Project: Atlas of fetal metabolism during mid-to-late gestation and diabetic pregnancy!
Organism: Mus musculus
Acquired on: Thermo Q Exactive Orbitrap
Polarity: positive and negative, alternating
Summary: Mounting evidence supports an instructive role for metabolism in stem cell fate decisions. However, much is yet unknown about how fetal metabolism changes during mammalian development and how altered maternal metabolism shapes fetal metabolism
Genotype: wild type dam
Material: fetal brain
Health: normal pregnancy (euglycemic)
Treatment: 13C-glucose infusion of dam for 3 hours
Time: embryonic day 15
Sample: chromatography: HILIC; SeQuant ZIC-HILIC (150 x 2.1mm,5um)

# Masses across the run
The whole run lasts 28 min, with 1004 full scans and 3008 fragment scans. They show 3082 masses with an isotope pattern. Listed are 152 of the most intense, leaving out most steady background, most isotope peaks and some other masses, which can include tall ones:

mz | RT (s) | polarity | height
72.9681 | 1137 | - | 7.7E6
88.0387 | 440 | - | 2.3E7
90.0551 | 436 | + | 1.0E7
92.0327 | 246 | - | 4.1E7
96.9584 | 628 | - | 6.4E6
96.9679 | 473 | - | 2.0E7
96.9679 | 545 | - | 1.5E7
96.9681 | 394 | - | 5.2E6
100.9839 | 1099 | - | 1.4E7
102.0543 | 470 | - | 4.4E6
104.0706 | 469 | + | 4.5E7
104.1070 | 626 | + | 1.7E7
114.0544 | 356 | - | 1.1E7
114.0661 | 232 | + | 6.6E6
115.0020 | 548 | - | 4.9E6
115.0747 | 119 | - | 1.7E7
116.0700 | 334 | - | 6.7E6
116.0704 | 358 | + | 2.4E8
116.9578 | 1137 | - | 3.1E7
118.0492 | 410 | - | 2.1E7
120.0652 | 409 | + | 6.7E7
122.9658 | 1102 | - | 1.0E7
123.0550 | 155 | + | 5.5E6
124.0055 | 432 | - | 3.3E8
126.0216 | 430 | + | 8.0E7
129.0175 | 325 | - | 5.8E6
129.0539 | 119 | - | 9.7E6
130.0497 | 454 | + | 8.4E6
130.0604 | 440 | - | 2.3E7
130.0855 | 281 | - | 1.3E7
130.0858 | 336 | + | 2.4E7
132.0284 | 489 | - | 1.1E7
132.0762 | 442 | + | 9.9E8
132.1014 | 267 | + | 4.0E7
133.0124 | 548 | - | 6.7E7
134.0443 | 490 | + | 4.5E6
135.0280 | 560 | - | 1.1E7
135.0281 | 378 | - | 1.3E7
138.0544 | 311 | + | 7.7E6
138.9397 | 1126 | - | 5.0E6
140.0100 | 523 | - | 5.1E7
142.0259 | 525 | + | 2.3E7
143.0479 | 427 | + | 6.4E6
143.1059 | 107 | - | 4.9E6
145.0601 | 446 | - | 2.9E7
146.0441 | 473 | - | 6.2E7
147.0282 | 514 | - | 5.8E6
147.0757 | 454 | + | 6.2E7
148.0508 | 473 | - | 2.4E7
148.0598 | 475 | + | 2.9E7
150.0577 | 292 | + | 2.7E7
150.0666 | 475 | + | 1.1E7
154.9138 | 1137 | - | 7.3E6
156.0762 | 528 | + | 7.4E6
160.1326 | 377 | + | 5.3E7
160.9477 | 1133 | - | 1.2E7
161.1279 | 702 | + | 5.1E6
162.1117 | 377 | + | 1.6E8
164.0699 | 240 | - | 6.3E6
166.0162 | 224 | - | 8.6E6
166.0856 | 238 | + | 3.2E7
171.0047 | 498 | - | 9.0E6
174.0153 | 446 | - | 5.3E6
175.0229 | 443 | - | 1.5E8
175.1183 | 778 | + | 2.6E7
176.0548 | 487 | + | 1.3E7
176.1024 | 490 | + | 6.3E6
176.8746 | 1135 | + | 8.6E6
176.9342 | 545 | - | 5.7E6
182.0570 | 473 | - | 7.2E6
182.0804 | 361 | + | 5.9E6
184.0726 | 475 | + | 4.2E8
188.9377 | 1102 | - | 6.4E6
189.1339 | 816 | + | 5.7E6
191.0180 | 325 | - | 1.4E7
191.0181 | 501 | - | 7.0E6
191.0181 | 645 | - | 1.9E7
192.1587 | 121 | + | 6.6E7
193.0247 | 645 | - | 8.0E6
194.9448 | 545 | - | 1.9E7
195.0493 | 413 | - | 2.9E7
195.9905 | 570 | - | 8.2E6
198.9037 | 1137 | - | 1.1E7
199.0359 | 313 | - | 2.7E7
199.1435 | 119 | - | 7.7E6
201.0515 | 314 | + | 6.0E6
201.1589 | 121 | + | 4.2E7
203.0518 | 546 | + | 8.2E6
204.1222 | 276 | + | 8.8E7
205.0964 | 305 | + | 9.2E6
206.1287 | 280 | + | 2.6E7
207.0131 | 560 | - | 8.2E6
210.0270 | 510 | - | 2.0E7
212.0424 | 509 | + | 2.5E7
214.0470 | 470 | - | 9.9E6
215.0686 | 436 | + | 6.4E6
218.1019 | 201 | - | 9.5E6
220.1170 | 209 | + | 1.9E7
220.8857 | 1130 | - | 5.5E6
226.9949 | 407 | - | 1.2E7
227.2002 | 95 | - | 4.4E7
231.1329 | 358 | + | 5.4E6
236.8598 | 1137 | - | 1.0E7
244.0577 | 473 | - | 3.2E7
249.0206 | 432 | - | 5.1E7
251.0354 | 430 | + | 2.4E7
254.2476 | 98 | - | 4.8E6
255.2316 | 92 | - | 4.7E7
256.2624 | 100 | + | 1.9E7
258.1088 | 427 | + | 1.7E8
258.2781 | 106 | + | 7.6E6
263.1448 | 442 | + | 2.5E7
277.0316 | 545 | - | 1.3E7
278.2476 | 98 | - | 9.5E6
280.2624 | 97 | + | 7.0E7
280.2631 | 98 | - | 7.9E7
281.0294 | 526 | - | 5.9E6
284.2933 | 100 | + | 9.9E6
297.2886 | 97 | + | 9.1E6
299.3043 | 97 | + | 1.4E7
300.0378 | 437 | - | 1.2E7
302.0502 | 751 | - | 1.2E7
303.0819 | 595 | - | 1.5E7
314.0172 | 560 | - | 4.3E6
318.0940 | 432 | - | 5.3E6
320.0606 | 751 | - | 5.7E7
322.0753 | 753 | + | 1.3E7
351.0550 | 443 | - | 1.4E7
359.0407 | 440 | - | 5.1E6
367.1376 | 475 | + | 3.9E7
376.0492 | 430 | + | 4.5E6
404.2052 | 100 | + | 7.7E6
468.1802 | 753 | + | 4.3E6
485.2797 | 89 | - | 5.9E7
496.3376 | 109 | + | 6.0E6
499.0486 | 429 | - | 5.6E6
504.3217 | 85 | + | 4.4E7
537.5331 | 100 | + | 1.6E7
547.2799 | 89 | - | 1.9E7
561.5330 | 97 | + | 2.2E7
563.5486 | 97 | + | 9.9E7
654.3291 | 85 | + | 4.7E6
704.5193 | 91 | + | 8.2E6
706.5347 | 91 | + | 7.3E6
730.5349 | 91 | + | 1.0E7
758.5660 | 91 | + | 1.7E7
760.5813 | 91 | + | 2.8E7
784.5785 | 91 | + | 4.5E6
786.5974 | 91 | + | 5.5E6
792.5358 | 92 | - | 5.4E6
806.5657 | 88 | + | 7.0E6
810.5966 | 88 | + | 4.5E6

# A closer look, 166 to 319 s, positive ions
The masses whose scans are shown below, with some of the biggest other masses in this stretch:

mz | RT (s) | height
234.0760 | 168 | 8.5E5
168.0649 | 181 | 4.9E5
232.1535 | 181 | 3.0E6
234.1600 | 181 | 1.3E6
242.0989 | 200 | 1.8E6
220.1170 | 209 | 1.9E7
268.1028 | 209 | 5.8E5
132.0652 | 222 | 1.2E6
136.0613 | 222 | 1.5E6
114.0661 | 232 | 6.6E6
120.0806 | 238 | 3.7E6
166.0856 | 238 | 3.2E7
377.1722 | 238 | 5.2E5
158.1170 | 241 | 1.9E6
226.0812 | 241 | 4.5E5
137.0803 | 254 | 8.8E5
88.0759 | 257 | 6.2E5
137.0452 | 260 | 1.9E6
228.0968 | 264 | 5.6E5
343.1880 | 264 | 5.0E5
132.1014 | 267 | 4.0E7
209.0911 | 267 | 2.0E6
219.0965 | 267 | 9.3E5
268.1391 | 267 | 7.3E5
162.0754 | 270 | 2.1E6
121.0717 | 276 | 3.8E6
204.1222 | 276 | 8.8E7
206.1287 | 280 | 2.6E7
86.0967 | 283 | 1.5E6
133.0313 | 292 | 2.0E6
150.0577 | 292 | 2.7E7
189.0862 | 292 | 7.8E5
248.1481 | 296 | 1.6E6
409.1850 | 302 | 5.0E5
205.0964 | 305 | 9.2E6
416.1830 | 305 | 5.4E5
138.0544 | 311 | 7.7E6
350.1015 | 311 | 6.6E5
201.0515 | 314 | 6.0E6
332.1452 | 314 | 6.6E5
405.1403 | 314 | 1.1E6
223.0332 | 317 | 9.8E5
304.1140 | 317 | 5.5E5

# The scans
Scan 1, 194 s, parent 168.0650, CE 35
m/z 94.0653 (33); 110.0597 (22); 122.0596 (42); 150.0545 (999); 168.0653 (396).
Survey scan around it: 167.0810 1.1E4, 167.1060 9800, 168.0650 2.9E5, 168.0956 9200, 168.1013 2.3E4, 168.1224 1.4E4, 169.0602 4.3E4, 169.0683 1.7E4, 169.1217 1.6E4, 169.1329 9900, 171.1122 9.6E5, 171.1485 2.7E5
Likely formula C8H9NO3 ([M+H]+, ion C8H10NO3+). (p = 0.99). Class: Pyridines and derivatives.
Annotated peaks: 122.0596 = C7H8NO+ (CH2O2 lost) | 150.0545 = C8H8NO2+ (H2O lost) | 168.0653 = C8H10NO3+ precursor
Chance of each structure for C8H9NO3 [M+H]+: 0.15 Pyridoxal, Cc1ncc(CO)c(C=O)c1O | 0.85 none of these

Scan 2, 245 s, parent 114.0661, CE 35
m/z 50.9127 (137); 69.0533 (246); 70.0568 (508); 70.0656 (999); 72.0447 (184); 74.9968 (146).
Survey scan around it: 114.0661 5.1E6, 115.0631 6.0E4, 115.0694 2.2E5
Ion formula C4H8N3O+; adduct and structure open. A better scan would help confirm this.

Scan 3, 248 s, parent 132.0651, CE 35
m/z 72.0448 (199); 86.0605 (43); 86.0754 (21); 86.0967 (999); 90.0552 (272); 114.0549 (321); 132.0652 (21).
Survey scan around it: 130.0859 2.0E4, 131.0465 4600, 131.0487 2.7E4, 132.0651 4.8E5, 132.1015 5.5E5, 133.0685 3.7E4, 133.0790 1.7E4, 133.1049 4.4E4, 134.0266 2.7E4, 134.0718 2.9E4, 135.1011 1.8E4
Likely formula C5H9NO3 ([M+H]+, ion C5H10NO3+). Some main peaks are unassigned, so the spectrum may be mixed. The spectrum may be mixed.

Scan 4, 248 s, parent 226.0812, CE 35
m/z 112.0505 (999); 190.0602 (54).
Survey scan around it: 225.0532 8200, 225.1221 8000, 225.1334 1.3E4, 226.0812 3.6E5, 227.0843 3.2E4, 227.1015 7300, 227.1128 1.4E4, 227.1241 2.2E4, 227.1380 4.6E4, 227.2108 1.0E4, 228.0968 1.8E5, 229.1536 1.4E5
Tentatively Ancitabine, N=c1ccn2c(n1)OC1C(O)C(CO)OC12 (C9H11N3O4, [M+H]+). (p = 0.60).
Annotated peaks: 112.0505 = C4H6N3O+ | 190.0602 = C9H8N3O2+ (2 H2O lost)
Chance of each structure for C9H11N3O4 [M+H]+: 0.60 Ancitabine, N=c1ccn2c(n1)OC1C(O)C(CO)OC12 | 0.08 3'-deoxy-3',4'-didehydro-cytidine, Nc1ccn(C2OC(CO)=CC2O)c(=O)n1 | 0.08 N=c1ccn2c(n1)OCC1C(O)C(O)OC12 | 0.07 N=c1ccn2c(n1)OC1C(CO)C(O)OC12 | 0.17 none of these

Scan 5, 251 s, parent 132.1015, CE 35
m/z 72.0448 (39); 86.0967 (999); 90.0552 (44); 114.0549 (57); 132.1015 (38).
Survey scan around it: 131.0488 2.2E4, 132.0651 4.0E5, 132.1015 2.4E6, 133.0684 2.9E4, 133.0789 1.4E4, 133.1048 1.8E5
Likely formula C6H13NO2 ([M+H]+, ion C6H14NO2+). (p = 0.71).
Annotated peaks: 86.0967 = C5H12N+ (CH2O2 lost) | 90.0552 = C3H8NO2+ (C3H6 lost) | 132.1015 = C6H14NO2+ precursor
Chance of each structure for C6H13NO2 [M+H]+: 0.29 Isoleucine, CCC(C)C(N)C(=O)O | 0.05 Leucine, CC(C)CC(N)C(=O)O | 0.03 3-aminopentan-3-yl formate, CCC(N)(CC)OC=O | 0.63 none of these

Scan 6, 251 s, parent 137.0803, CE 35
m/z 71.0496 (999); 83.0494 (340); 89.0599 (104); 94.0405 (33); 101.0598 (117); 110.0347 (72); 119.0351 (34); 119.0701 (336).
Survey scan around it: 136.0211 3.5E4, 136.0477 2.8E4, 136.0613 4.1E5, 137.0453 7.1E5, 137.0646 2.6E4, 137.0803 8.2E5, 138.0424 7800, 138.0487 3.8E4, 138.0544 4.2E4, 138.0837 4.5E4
[M+H]+ of C5H12O4, probably Pentaerythritol, OCC(CO)(CO)CO. (p = 0.73).
Annotated peaks: 71.0496 = C4H7O+ | 83.0494 = C5H7O+ (3 H2O lost) | 89.0599 = C4H9O2+ (CH4O2 lost) | 101.0598 = C5H9O2+ (2 H2O lost) | 119.0701 = C5H11O3+ (H2O lost)
Chance of each structure for C5H12O4 [M+H]+: 0.73 Pentaerythritol, OCC(CO)(CO)CO | 0.04 2-Methylerythritol, CC(O)(CO)C(O)CO | 0.23 none of these

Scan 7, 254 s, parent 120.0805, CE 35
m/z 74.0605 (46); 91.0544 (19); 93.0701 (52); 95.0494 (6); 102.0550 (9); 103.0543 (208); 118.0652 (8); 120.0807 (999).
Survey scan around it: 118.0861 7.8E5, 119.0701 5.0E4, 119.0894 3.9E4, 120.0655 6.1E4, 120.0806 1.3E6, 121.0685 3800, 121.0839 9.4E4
[M+H-H2O]+ of Phenylethanolamine (C8H11NO); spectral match. NCC(O)c1ccccc1.
Annotated peaks: 91.0544 = C7H7+ benzyl/tropylium | 93.0701 = C7H9+ (HCN lost) | 103.0543 = C8H7+ (NH3 lost) | 120.0807 = C8H10N+ precursor

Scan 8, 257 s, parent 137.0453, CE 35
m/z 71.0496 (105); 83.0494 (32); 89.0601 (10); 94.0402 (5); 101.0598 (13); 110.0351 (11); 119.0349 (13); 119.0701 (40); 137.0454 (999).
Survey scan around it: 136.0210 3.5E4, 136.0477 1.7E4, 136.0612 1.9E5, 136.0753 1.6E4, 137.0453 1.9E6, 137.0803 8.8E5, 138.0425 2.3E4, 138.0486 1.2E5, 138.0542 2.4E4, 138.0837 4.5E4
Ion formula C5H5N4O+; adduct and structure open.

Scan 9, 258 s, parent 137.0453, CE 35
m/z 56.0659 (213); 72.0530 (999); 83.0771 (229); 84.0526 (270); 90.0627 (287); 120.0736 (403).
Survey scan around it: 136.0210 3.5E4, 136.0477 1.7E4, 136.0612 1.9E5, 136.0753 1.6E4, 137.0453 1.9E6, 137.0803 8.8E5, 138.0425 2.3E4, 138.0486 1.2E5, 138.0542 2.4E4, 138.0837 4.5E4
Ion formula C5H5N4O+; adduct and structure open. A better scan would help confirm this. Some main peaks are unassigned, so the spectrum may be mixed.

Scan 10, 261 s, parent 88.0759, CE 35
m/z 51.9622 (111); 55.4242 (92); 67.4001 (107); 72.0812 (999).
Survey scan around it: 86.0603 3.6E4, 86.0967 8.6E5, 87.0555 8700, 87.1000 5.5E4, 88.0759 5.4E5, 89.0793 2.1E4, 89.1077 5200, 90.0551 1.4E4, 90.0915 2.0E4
Ion formula C4H10NO+; adduct and structure open. A better scan would help confirm this.

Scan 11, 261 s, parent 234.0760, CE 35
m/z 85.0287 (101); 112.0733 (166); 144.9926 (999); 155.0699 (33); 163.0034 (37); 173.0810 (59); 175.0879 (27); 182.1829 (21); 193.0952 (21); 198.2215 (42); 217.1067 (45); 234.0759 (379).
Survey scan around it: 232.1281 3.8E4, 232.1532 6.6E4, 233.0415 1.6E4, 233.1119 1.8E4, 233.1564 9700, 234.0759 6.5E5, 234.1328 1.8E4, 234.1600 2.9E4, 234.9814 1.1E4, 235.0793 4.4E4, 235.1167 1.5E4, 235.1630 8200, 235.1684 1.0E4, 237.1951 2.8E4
Tentatively C[N+](C)(CCO)CCCS(=O)(=O)[O-] (C7H17NO4S, [M+Na]+). (p = 0.57). Class: Organic sulfonic acids and derivatives.
Annotated peaks: 85.0287 = C4H5O2+ | 112.0733 = C4H11NNaO+ | 144.9926 = C3H6NaO3S+ (C4H11NO lost) | 234.0759 = C7H17NNaO4S+ precursor
Chance of each structure for C7H17NO4S [M+Na]+: 0.57 C[N+](C)(CCO)CCCS(=O)(=O)[O-] | 0.43 none of these

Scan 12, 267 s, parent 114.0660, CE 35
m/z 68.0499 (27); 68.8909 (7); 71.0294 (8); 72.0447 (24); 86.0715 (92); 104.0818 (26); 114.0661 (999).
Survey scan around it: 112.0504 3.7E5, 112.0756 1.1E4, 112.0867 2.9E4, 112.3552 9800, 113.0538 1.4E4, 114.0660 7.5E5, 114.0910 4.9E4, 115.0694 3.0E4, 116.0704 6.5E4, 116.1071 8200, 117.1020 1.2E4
Tentatively Creatinine, CN1CC(=O)NC1=N (C4H7N3O, [M+H]+). (p = 0.59). Class: Carboxylic acids and derivatives.
Annotated peaks: 72.0447 = C3H6NO+ (CH2N2 lost) | 86.0715 = C3H8N3+ (CO lost) | 114.0661 = C4H8N3O+ precursor
Chance of each structure: 0.59 Creatinine, CN1CC(=O)NC1=N as [M+H]+ | 0.05 Creatine, CN(CC(=O)O)C(=N)N as [M+H-H2O]+ | 0.36 none of these

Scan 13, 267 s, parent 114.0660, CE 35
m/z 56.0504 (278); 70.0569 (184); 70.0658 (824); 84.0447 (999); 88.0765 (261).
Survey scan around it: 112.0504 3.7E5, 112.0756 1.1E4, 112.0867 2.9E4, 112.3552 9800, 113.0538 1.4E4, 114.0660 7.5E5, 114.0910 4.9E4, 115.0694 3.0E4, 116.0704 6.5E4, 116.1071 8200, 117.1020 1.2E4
Ion formula probably C4H8N3O+. A better scan would help confirm this.

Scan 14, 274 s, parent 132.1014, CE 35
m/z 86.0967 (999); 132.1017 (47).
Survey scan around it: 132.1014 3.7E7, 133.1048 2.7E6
Likely formula C6H13NO2 ([M+H]+, ion C6H14NO2+). (p = 0.77).
Annotated peaks: 86.0967 = C5H12N+ (CH2O2 lost) | 132.1017 = C6H14NO2+ precursor
Chance of each structure for C6H13NO2 [M+H]+: 0.32 Leucine, CC(C)CC(N)C(=O)O | 0.11 Isoleucine, CCC(C)C(N)C(=O)O | 0.05 3-aminopentan-3-yl formate, CCC(N)(CC)OC=O | 0.04 Norleucine, CCCCC(N)C(=O)O | 0.48 none of these

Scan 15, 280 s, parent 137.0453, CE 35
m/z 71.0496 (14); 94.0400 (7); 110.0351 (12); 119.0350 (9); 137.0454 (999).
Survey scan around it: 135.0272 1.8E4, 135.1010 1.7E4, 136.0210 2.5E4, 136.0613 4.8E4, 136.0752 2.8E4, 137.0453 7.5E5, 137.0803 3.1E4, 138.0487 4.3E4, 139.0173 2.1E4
Likely formula C5H4N4O ([M+H]+, ion C5H5N4O+). (p = 0.90).
Annotated peaks: 94.0400 = C4H4N3+ (HNCO lost) | 110.0351 = C4H4N3O+ (HCN lost) | 119.0350 = C5H3N4+ (H2O lost) | 137.0454 = C5H5N4O+ precursor
Chance of each structure for C5H4N4O [M+H]+: 0.38 Hypoxanthine, Oc1ncnc2nc[nH]c12 | 0.11 Allopurinol, Oc1ncnc2n[nH]cc12 | 0.06 3-hydroxyimidazo[4,5-b]pyrazine, On1cnc2nccnc21 | 0.45 none of these

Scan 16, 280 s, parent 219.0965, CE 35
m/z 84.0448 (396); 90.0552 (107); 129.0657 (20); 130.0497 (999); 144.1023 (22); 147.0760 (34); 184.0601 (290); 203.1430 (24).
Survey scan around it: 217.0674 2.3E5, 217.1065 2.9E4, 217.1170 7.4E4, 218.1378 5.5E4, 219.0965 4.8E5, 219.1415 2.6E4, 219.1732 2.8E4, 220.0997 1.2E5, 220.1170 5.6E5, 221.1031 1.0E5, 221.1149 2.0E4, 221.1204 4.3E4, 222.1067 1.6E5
Precursor loses H2O + NH3 to 184.0601, C5H7NO3 to 90.0552. Low-mass fragments fit 130.0497 C5H8NO3+, 90.0552 C3H8NO2+, 84.0448 C4H6NO+. Often a marker: 84.0448 (glutamate or glutamine fragment); isomers are possible.

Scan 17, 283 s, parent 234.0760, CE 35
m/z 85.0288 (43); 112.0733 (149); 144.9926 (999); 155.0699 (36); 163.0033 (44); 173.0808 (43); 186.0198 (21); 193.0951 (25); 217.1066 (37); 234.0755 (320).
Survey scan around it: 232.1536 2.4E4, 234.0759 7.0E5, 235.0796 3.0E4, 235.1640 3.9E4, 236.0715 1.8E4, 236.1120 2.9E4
Tentatively C[N+](C)(CCO)CCCS(=O)(=O)[O-] (C7H17NO4S, [M+Na]+). (p = 0.56).
Annotated peaks: 85.0288 = C4H5O2+ | 112.0733 = C4H11NNaO+ | 144.9926 = C3H6NaO3S+ (C4H11NO lost) | 163.0033 = C3H8NaO4S+ (C4H9N lost) | 234.0755 = C7H17NNaO4S+ precursor
Chance of each structure for C7H17NO4S [M+Na]+: 0.56 C[N+](C)(CCO)CCCS(=O)(=O)[O-] | 0.44 none of these

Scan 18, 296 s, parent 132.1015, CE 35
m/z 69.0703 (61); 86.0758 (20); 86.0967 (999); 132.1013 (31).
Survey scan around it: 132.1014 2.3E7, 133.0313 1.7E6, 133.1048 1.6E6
Likely formula C6H13NO2 ([M+H]+, ion C6H14NO2+). (p = 0.77). Class: Carboxylic acids and derivatives.
Annotated peaks: 69.0703 = C5H9+ (CH5NO2 lost) | 86.0967 = C5H12N+ (CH2O2 lost) | 132.1013 = C6H14NO2+ precursor
Chance of each structure for C6H13NO2 [M+H]+: 0.32 Leucine, CC(C)CC(N)C(=O)O | 0.07 Isoleucine, CCC(C)C(N)C(=O)O | 0.04 Norleucine, CCCCC(N)C(=O)O | 0.57 none of these

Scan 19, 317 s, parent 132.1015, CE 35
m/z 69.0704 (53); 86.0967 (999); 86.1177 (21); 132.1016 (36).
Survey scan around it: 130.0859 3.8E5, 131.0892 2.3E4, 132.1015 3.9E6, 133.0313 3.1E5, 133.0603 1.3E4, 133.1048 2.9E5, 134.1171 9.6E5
Likely formula C6H13NO2 ([M+H]+, ion C6H14NO2+). (p = 0.82). Class: Carboxylic acids and derivatives.
Annotated peaks: 69.0704 = C5H9+ (CH5NO2 lost) | 86.0967 = C5H12N+ (CH2O2 lost) | 132.1016 = C6H14NO2+ precursor

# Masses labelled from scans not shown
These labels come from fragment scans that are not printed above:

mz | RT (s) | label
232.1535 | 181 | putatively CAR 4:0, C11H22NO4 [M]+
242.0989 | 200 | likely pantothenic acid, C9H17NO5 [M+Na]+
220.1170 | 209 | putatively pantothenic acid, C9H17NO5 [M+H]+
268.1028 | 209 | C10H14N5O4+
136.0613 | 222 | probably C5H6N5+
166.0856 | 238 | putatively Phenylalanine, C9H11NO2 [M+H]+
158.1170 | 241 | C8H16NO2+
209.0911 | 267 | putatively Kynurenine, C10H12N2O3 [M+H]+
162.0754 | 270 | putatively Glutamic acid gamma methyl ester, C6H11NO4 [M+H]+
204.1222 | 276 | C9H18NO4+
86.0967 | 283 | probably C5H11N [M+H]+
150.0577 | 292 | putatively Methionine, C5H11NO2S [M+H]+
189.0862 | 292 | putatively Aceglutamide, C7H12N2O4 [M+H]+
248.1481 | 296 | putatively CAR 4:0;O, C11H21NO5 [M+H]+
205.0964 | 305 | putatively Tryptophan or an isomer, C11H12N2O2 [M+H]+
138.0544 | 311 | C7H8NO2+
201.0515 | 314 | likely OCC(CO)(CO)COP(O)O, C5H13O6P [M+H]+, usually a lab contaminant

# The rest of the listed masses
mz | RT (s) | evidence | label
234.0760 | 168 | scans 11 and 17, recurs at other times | tentatively C[N+](C)(CCO)CCCS(=O)(=O)[O-], C7H17NO4S [M+Na]+, usually a lab contaminant (perhaps background, or a peak's tail)
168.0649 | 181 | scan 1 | probably C8H9NO3 [M+H]+
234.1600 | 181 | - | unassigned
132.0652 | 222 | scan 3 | probably C5H9NO3 [M+H]+ (the spectrum may be mixed)
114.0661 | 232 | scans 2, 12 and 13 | tentatively Creatinine, C4H7N3O [M+H]+
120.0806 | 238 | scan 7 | putatively Phenylethanolamine, C8H11NO [M+H-H2O]+
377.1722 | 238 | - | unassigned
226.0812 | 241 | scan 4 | tentatively Ancitabine, C9H11N3O4 [M+H]+
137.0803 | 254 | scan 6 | likely Pentaerythritol, C5H12O4 [M+H]+
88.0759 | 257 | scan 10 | probably C4H10NO+
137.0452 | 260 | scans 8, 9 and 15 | probably C5H4N4O [M+H]+
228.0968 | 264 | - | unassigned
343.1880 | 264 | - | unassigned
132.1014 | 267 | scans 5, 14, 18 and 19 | probably C6H13NO2 [M+H]+
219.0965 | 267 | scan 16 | unassigned
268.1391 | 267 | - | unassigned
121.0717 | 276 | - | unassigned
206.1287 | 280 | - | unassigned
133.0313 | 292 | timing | probably [M+H-NH3]+ of the molecule that gives 150.0577 (putatively Methionine)
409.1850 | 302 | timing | probably [2M+H]+ of the molecule that gives 205.0964 (putatively Tryptophan or an isomer)
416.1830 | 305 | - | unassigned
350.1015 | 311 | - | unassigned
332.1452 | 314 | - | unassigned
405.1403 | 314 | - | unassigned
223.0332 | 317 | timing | probably [M+Na]+ of the molecule that gives 201.0515 (likely OCC(CO)(CO)COP(O)O), usually a lab contaminant
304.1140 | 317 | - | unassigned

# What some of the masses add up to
- At 292 s, 2 masses probably come from one molecule, putatively Methionine (C5H11NO2S): 150.0577 [M+H]+ and 133.0313 [M+H-NH3]+.
- At 305 s, 2 masses probably come from one molecule, putatively Tryptophan or an isomer (C11H12N2O2): 205.0964 [M+H]+ and 409.1850 [2M+H]+.
- At 314 s, 2 masses probably come from one molecule, likely OCC(CO)(CO)COP(O)O (C5H13O6P), usually a lab contaminant: 201.0515 [M+H]+ and 223.0332 [M+Na]+.